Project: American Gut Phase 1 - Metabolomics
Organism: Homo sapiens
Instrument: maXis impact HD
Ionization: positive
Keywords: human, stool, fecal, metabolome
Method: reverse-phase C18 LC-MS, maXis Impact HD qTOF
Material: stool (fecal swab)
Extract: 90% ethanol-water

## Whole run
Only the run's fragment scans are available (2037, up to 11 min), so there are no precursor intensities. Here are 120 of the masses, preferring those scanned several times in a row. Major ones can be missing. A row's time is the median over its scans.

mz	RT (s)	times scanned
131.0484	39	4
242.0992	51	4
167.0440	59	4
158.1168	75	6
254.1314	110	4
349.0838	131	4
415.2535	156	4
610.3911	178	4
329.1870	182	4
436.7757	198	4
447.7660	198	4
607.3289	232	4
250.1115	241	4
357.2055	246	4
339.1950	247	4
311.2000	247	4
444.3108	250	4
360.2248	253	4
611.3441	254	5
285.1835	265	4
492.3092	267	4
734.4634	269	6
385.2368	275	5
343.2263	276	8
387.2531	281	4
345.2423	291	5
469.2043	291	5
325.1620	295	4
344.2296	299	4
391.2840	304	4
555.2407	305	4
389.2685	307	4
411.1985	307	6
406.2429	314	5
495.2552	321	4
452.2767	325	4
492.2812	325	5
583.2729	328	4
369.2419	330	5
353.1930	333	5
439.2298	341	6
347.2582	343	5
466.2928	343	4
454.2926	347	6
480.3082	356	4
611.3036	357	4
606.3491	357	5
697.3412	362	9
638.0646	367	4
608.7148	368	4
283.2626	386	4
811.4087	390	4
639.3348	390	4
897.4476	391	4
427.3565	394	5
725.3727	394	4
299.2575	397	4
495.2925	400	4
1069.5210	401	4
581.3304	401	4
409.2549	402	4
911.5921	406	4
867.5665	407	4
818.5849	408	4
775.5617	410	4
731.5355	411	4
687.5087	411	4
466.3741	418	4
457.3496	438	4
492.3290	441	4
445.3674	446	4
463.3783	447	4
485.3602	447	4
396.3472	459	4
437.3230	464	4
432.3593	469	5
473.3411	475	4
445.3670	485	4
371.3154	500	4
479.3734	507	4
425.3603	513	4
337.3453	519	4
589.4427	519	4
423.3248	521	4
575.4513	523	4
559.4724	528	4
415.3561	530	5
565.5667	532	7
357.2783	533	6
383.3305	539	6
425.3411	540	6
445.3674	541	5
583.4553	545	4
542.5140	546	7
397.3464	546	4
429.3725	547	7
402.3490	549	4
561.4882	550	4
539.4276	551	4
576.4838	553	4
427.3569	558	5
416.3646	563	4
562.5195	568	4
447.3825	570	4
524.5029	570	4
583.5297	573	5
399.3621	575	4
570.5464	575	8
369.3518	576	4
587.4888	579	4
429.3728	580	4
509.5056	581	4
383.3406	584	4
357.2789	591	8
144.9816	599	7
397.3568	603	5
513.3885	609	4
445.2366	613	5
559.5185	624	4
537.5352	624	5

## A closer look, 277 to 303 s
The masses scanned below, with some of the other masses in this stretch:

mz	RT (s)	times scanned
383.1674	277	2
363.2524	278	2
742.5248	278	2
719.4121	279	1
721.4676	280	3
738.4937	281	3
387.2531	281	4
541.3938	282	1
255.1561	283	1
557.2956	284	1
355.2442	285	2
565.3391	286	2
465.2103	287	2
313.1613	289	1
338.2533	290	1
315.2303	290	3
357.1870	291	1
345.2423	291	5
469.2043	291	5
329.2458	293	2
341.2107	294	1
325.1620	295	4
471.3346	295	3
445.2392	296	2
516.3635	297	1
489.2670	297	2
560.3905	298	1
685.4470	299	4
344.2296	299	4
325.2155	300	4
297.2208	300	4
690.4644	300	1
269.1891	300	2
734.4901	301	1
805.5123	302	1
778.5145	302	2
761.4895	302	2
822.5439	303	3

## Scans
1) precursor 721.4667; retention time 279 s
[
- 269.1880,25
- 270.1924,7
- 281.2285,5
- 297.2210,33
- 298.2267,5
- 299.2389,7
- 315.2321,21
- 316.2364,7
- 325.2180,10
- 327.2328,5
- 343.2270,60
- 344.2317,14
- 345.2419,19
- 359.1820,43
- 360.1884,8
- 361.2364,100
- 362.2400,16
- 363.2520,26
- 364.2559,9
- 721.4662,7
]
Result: Best ion formula, uncertain: C44H65O8+. Estimated probability 0.51.
Peak assignments:
269.1880 C19H25O+
297.2210 C21H29O+
315.2321 C21H31O2+
343.2270 C22H31O3+
345.2419 C22H33O3+
359.1820 C21H27O5+
361.2364 C22H33O4+
363.2520 C22H35O4+
721.4662 precursor

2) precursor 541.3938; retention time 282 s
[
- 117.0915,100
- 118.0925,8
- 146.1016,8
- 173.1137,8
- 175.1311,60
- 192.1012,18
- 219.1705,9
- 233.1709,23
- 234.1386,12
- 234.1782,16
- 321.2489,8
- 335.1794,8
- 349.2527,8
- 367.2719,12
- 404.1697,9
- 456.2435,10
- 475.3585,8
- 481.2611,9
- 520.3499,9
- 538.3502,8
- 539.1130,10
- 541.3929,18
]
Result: Likely PPG (9), CC(O)COC(C)COC(C)COC(C)COC(C)COC(C)COC(C)COC(C)COC(C)CO (C27H56O10, [M+H]+). Estimated probability 0.83. Class: Organooxygen compounds.
Ranked candidates for C27H56O10 [M+H]+:
PPG (9), CC(O)COC(C)COC(C)COC(C)COC(C)COC(C)COC(C)COC(C)COC(C)CO, p=0.83
not listed, p=0.17
Peak assignments:
117.0915 C6H13O2+
175.1311 C9H19O3+
234.1386 C18H18+•
475.3585 C26H51O7+
541.3929 precursor

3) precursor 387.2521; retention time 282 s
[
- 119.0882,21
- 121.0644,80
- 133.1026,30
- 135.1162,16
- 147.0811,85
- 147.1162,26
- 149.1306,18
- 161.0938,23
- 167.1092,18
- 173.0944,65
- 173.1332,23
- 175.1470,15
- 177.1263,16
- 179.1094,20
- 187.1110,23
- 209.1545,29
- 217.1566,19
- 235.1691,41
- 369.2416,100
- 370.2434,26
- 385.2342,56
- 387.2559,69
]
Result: Losses from the precursor: H2O to 369.2416. By mass alone: 147.1162 C11H15+, 135.1162 C10H15+.

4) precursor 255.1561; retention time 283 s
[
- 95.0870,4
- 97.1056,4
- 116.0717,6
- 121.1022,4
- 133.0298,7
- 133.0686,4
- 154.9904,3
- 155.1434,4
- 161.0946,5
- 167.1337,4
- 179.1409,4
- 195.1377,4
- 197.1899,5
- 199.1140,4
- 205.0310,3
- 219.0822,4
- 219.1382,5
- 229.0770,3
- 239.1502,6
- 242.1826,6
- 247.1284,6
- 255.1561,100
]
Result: Best ion formula, uncertain: C12H24NaO4+. A better scan would help confirm this.

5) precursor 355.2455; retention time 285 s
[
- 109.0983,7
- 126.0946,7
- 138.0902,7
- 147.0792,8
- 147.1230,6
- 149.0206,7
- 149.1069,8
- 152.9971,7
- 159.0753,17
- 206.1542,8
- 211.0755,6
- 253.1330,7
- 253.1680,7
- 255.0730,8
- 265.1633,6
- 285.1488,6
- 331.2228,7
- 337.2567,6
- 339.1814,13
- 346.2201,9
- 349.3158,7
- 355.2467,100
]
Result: By mass alone: 149.1069 C9H13N2+, 147.1230 C5H15N4O+.

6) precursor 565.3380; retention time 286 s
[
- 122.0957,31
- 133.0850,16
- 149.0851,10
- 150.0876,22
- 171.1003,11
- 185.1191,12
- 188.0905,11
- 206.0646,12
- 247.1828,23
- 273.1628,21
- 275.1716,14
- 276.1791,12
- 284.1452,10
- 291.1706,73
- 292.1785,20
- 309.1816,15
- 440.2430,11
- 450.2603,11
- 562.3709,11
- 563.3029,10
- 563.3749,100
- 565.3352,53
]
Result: By mass alone: 122.0957 C8H12N+.

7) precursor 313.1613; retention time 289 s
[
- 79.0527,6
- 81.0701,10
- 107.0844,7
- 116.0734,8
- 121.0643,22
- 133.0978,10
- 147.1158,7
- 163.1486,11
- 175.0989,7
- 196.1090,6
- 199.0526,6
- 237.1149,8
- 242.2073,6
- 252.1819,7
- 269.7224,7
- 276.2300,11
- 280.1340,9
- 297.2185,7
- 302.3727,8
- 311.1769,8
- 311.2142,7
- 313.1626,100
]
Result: Losses from the precursor: C6H12O6 to 133.0978. By mass alone: 147.1158 C11H15+, 107.0844 C8H11+, 81.0701 C6H9+.

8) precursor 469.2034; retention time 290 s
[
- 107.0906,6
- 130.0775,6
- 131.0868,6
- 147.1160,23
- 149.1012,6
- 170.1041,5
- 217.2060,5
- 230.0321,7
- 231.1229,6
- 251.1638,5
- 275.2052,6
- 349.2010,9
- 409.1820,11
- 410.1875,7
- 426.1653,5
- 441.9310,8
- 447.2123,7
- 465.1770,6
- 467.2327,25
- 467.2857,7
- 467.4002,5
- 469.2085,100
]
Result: Losses from the precursor: C2H4O2 to 409.1820. By mass alone: 147.1160 C11H15+.

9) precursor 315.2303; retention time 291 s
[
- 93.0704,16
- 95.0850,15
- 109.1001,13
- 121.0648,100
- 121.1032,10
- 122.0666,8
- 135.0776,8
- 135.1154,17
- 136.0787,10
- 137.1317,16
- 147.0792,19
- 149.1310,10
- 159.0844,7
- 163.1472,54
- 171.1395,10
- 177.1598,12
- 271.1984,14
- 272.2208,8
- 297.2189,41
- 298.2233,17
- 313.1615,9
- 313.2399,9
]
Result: Likely formula C21H30O2 ([M+H]+, ion C21H31O2+). Estimated probability 0.94. Class: Steroids and steroid derivatives.
Ranked candidates for C21H30O2 [M+H]+:
CC(O)C1CCC2C3CCC4=CC(=O)C=CC4(C)C3CCC12C (in silico), p=0.11
CCC1(O)CCC2C3CCC4=CC(=O)C=CC4(C)C3CCC21C, p=0.06
not listed, p=0.83
Peak assignments:
93.0704 C7H9+
95.0850 C7H11+
109.1001 C8H13+
121.0648 C8H9O+
135.1154 C10H15+
137.1317 C10H17+
147.0792 C10H11O+
149.1310 C11H17+
163.1472 C12H19+
297.2189 C21H29O+

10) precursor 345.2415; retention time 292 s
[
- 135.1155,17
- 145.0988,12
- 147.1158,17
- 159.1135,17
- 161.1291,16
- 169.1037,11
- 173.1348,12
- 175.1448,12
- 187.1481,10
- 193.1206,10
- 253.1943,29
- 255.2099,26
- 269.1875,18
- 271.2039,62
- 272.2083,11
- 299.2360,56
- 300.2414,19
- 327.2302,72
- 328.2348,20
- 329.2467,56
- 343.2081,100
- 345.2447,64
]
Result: Losses from the precursor: H2O to 327.2302, CH2O2 to 299.2360. By mass alone: 147.1158 C11H15+, 135.1155 C10H15+.

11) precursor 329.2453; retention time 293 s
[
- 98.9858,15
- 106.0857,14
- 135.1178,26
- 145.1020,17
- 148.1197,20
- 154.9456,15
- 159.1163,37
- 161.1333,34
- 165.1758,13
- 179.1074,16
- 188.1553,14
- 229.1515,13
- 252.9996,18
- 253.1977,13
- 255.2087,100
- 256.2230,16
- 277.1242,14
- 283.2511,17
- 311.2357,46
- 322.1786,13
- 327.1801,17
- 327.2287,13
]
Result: By mass alone: 159.1163 C12H15+, 106.0857 C4H12NO2+.

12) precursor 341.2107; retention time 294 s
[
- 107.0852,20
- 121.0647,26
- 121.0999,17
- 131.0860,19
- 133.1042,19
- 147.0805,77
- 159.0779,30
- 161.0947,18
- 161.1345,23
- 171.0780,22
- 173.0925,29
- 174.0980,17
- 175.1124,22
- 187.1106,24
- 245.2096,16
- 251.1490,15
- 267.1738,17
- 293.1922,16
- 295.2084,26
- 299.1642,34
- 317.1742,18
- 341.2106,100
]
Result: The ion is C22H29O3+.

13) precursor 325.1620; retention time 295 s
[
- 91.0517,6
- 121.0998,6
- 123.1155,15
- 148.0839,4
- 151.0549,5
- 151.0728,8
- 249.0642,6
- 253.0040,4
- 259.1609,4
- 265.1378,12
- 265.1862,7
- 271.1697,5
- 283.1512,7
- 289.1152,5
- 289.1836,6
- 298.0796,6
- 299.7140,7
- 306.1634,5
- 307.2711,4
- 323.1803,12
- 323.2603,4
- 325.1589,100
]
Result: Best ion formula, uncertain: C15H26NaO6+.

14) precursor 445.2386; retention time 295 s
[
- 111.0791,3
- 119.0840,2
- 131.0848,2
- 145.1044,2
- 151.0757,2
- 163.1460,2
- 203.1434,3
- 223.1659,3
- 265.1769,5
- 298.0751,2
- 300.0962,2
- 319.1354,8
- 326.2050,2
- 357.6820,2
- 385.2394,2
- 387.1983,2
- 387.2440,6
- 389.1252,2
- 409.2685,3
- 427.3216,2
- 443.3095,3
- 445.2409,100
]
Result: Best ion formula, uncertain: C20H38NaO9+. A better scan would help confirm this.

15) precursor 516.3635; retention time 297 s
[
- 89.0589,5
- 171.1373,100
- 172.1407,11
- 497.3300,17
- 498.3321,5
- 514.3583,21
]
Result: Ranked ion formulas (unconfirmed): C26H50N3O7+, score 0.14.

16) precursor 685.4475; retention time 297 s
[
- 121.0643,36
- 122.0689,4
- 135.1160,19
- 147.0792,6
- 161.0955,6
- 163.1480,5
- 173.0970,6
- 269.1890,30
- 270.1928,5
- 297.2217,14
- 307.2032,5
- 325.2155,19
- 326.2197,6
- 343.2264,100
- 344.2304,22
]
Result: The ion is C44H61O6+. Estimated probability 0.93. Class: Steroids and steroid derivatives.
Peak assignments:
121.0643 C8H9O+
135.1160 C10H15+
147.0792 C10H11O+
161.0955 C11H13O+
163.1480 C12H19+
269.1890 C19H25O+
297.2217 C21H29O+
307.2032 C22H27O+
325.2155 C22H29O2+
343.2264 C22H31O3+

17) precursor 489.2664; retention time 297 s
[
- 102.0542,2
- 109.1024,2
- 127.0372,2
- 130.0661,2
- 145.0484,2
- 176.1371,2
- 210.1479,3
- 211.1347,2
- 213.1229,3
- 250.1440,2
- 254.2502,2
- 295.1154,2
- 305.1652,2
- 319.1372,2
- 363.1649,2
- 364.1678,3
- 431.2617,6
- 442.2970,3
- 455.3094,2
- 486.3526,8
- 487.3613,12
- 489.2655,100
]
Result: Best ion formula, uncertain: C22H42NaO10+. A better scan would help confirm this.

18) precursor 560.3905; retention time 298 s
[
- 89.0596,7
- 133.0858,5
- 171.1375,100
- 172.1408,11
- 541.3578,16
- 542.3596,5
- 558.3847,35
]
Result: By mass alone: 133.0858 C6H13O3+, 89.0596 C4H9O2+.

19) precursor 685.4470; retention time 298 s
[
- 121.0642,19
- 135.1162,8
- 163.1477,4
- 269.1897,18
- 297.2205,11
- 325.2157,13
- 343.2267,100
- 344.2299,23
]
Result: The ion is C44H61O6+. Estimated probability 0.93. Class: Steroids and steroid derivatives.
Peak assignments:
121.0642 C8H9O+
135.1162 C10H15+
163.1477 C12H19+
269.1897 C19H25O+
297.2205 C21H29O+
325.2157 C22H29O2+
343.2267 C22H31O3+

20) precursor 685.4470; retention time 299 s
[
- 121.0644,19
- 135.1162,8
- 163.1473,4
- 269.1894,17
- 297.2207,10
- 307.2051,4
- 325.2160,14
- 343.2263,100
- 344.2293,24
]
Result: The ion is C44H61O6+. Estimated probability 0.93. Class: Steroids and steroid derivatives.
Peak assignments:
121.0644 C8H9O+
135.1162 C10H15+
163.1473 C12H19+
269.1894 C19H25O+
297.2207 C21H29O+
307.2051 C22H27O+
325.2160 C22H29O2+
343.2263 C22H31O3+

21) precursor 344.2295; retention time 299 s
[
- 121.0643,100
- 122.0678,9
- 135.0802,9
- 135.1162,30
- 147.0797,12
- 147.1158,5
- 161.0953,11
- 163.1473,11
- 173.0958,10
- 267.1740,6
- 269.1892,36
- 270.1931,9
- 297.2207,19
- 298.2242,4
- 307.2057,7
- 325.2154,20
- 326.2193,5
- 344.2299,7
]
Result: By mass alone: 163.1473 C12H19+, 135.1162 C10H15+, 135.0802 C9H11O+.

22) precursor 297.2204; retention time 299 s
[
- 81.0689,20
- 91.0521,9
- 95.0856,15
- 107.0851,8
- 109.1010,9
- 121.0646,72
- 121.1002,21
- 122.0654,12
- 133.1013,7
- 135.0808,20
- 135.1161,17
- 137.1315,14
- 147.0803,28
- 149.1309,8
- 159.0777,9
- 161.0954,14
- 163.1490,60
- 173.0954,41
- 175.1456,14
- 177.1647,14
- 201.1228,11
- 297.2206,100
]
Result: The ion is C21H29O+. Estimated probability 1.00. Class: Steroids and steroid derivatives.
Ranked candidates:
CCC1(O)CCC2C3CCC4=CC(=O)C=CC4(C)C3CCC21C as [M+H-H2O]+, p=0.11
CC=C1CCC2C3CCC4=CC(=O)C=CC4(C)C3CCC12C as [M+H]+, p=0.07
17beta-Hydroxy-7alpha,17-dimethylandrosta-1,4-dien-3-one, CC1CC2=CC(=O)C=CC2(C)C2CCC3(C)C(CCC3(C)O)C12 as [M+H-H2O]+, p=0.05
not listed, p=0.77
Peak assignments:
81.0689 C6H9+
95.0856 C7H11+
107.0851 C8H11+
109.1010 C8H13+
121.0646 C8H9O+
121.1002 C9H13+
133.1013 C10H13+
135.0808 C9H11O+
135.1161 C10H15+
137.1315 C10H17+
147.0803 C10H11O+
149.1309 C11H17+
161.0954 C11H13O+
173.0954 C12H13O+
297.2206 precursor

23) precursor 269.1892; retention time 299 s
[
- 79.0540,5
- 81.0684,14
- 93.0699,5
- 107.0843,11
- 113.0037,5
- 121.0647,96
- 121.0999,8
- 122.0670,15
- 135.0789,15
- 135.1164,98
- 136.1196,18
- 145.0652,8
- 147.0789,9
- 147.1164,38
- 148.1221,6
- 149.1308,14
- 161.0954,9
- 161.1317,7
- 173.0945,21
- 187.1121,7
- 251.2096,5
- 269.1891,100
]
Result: The ion is C19H25O+. Estimated probability 1.00.
Peak assignments:
79.0540 C6H7+
93.0699 C7H9+
107.0843 C8H11+
121.0647 C8H9O+
121.0999 C9H13+
135.0789 C9H11O+
135.1164 C10H15+
147.0789 C10H11O+
147.1164 C11H15+
149.1308 C11H17+
161.0954 C11H13O+
161.1317 C12H17+
173.0945 C12H13O+
187.1121 C13H15O+
269.1891 precursor

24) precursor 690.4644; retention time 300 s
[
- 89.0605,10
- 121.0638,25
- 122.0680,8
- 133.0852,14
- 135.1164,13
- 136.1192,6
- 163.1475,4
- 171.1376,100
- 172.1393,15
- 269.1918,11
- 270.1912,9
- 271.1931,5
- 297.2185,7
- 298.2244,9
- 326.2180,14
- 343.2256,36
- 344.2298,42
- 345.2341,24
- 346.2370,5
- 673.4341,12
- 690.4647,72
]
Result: [M+NH4]+ of C32H64O14; best candidate, uncertain: CCCCCCCC(=O)OCCOCCOCCOCCOCCOCCOCCOCCOCCOCCOCCOCCO. Estimated probability 0.52. Class: Fatty Acyls.
Ranked candidates for C32H64O14 [M+NH4]+:
CCCCCCCC(=O)OCCOCCOCCOCCOCCOCCOCCOCCOCCOCCOCCOCCO, p=0.52
CCCCC(CC)C(=O)OCCOCCOCCOCCOCCOCCOCCOCCOCCOCCOCCOCCO, p=0.05
not listed, p=0.43
Peak assignments:
121.0638 C8H9O+
133.0852 C6H13O3+
135.1164 C10H15+
163.1475 C12H19+
171.1376 C10H19O2+
297.2185 C21H29O+
343.2256 C22H31O3+
673.4341 C32H65O14+
690.4647 precursor

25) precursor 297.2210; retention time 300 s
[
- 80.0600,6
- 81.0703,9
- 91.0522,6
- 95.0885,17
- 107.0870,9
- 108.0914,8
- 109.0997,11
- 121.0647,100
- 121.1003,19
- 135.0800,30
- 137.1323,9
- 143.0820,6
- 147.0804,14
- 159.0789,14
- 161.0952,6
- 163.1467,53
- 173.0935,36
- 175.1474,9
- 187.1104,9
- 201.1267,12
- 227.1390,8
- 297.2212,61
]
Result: The ion is C21H29O+. Estimated probability 1.00. Class: Steroids and steroid derivatives.
Ranked candidates:
CCC1(O)CCC2C3CCC4=CC(=O)C=CC4(C)C3CCC21C as [M+H-H2O]+, p=0.11
CC=C1CCC2C3CCC4=CC(=O)C=CC4(C)C3CCC12C as [M+H]+, p=0.07
17beta-Hydroxy-7alpha,17-dimethylandrosta-1,4-dien-3-one, CC1CC2=CC(=O)C=CC2(C)C2CCC3(C)C(CCC3(C)O)C12 as [M+H-H2O]+, p=0.05
not listed, p=0.77
Peak assignments:
81.0703 C6H9+
109.0997 C8H13+
121.0647 C8H9O+
121.1003 C9H13+
135.0800 C9H11O+
137.1323 C10H17+
147.0804 C10H11O+
159.0789 C11H11O+
161.0952 C11H13O+
163.1467 C12H19+
175.1474 C13H19+
187.1104 C13H15O+
201.1267 C14H17O+
297.2212 precursor

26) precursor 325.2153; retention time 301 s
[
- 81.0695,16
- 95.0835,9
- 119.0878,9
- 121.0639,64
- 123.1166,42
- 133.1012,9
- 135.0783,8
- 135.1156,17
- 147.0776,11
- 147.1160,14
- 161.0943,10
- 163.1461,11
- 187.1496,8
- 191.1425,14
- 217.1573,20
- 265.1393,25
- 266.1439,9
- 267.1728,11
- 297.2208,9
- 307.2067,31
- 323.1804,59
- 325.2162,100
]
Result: The ion is C22H29O2+. Estimated probability 1.00. Class: Steroids and steroid derivatives.
Ranked candidates:
3-oxo-23,24-bisnorchola-1,4-dien-22-oate, CC(C(=O)O)C1CCC2C3CCC4=CC(=O)C=CC4(C)C3CCC12C as [M+H-H2O]+, p=0.11
CC12C=CC(=O)C=C1CCC1C2CCC2(C)C1CCC21CCC1=O as [M+H]+, p=0.06
not listed, p=0.83
Peak assignments:
81.0695 C6H9+
121.0639 C8H9O+
123.1166 C9H15+
133.1012 C10H13+
135.1156 C10H15+
147.1160 C11H15+
191.1425 C13H19O+
217.1573 C15H21O+
267.1728 C19H23O+
297.2208 C21H29O+
325.2162 precursor

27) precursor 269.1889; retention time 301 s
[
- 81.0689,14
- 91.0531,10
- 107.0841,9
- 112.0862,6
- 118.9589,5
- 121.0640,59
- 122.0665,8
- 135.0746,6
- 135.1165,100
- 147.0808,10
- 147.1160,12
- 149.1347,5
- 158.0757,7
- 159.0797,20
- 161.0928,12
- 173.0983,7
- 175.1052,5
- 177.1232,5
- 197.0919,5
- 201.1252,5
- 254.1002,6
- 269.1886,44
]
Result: The ion is C19H25O+. Estimated probability 1.00.
Peak assignments:
81.0689 C6H9+
91.0531 C7H7+
107.0841 C8H11+
121.0640 C8H9O+
135.1165 C10H15+
147.0808 C10H11O+
147.1160 C11H15+
159.0797 C11H11O+
269.1886 precursor

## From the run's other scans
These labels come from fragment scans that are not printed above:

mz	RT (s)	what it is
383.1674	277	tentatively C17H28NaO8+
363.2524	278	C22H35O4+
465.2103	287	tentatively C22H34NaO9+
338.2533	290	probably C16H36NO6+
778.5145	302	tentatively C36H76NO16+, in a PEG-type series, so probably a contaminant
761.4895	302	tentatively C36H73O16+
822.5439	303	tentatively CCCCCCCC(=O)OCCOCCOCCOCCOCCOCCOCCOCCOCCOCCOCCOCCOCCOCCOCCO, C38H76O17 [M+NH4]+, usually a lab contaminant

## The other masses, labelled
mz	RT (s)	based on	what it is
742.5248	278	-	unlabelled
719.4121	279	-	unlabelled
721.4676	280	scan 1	tentatively C44H65O8+
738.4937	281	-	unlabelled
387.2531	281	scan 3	unlabelled
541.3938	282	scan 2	likely PPG (9), C27H56O10 [M+H]+, usually a lab contaminant
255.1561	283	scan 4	tentatively C12H24NaO4+
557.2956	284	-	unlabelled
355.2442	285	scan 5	unlabelled
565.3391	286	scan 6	unlabelled
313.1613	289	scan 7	unlabelled
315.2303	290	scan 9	probably C21H30O2 [M+H]+
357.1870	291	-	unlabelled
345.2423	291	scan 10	unlabelled
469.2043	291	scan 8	unlabelled
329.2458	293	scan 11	unlabelled
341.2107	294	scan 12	probably C22H29O3+
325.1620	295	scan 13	tentatively C15H26NaO6+
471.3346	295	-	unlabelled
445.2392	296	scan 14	tentatively C20H38NaO9+
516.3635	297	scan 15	unlabelled
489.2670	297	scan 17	tentatively C22H42NaO10+
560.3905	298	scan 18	unlabelled
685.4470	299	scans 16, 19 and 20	C44H61O6+
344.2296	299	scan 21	unlabelled
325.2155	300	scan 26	C22H29O2+
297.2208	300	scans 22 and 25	C21H29O+
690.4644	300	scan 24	tentatively CCCCCCCC(=O)OCCOCCOCCOCCOCCOCCOCCOCCOCCOCCOCCOCCO, C32H64O14 [M+NH4]+, usually a lab contaminant
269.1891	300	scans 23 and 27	C19H25O+
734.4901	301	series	probably a PEG-type polymer or detergent, in a series with steps of C2H4O
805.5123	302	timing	probably [M+H]+ of the molecule that gives 822.5439 (C38H76O17), usually a lab contaminant

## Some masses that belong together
- At 303 s, 2 masses probably come from one molecule, tentatively CCCCCCCC(=O)OCCOCCOCCOCCOCCOCCOCCOCCOCCOCCOCCOCCOCCOCCOCCO (C38H76O17), usually a lab contaminant: 822.5439 [M+NH4]+ and 805.5123 [M+H]+.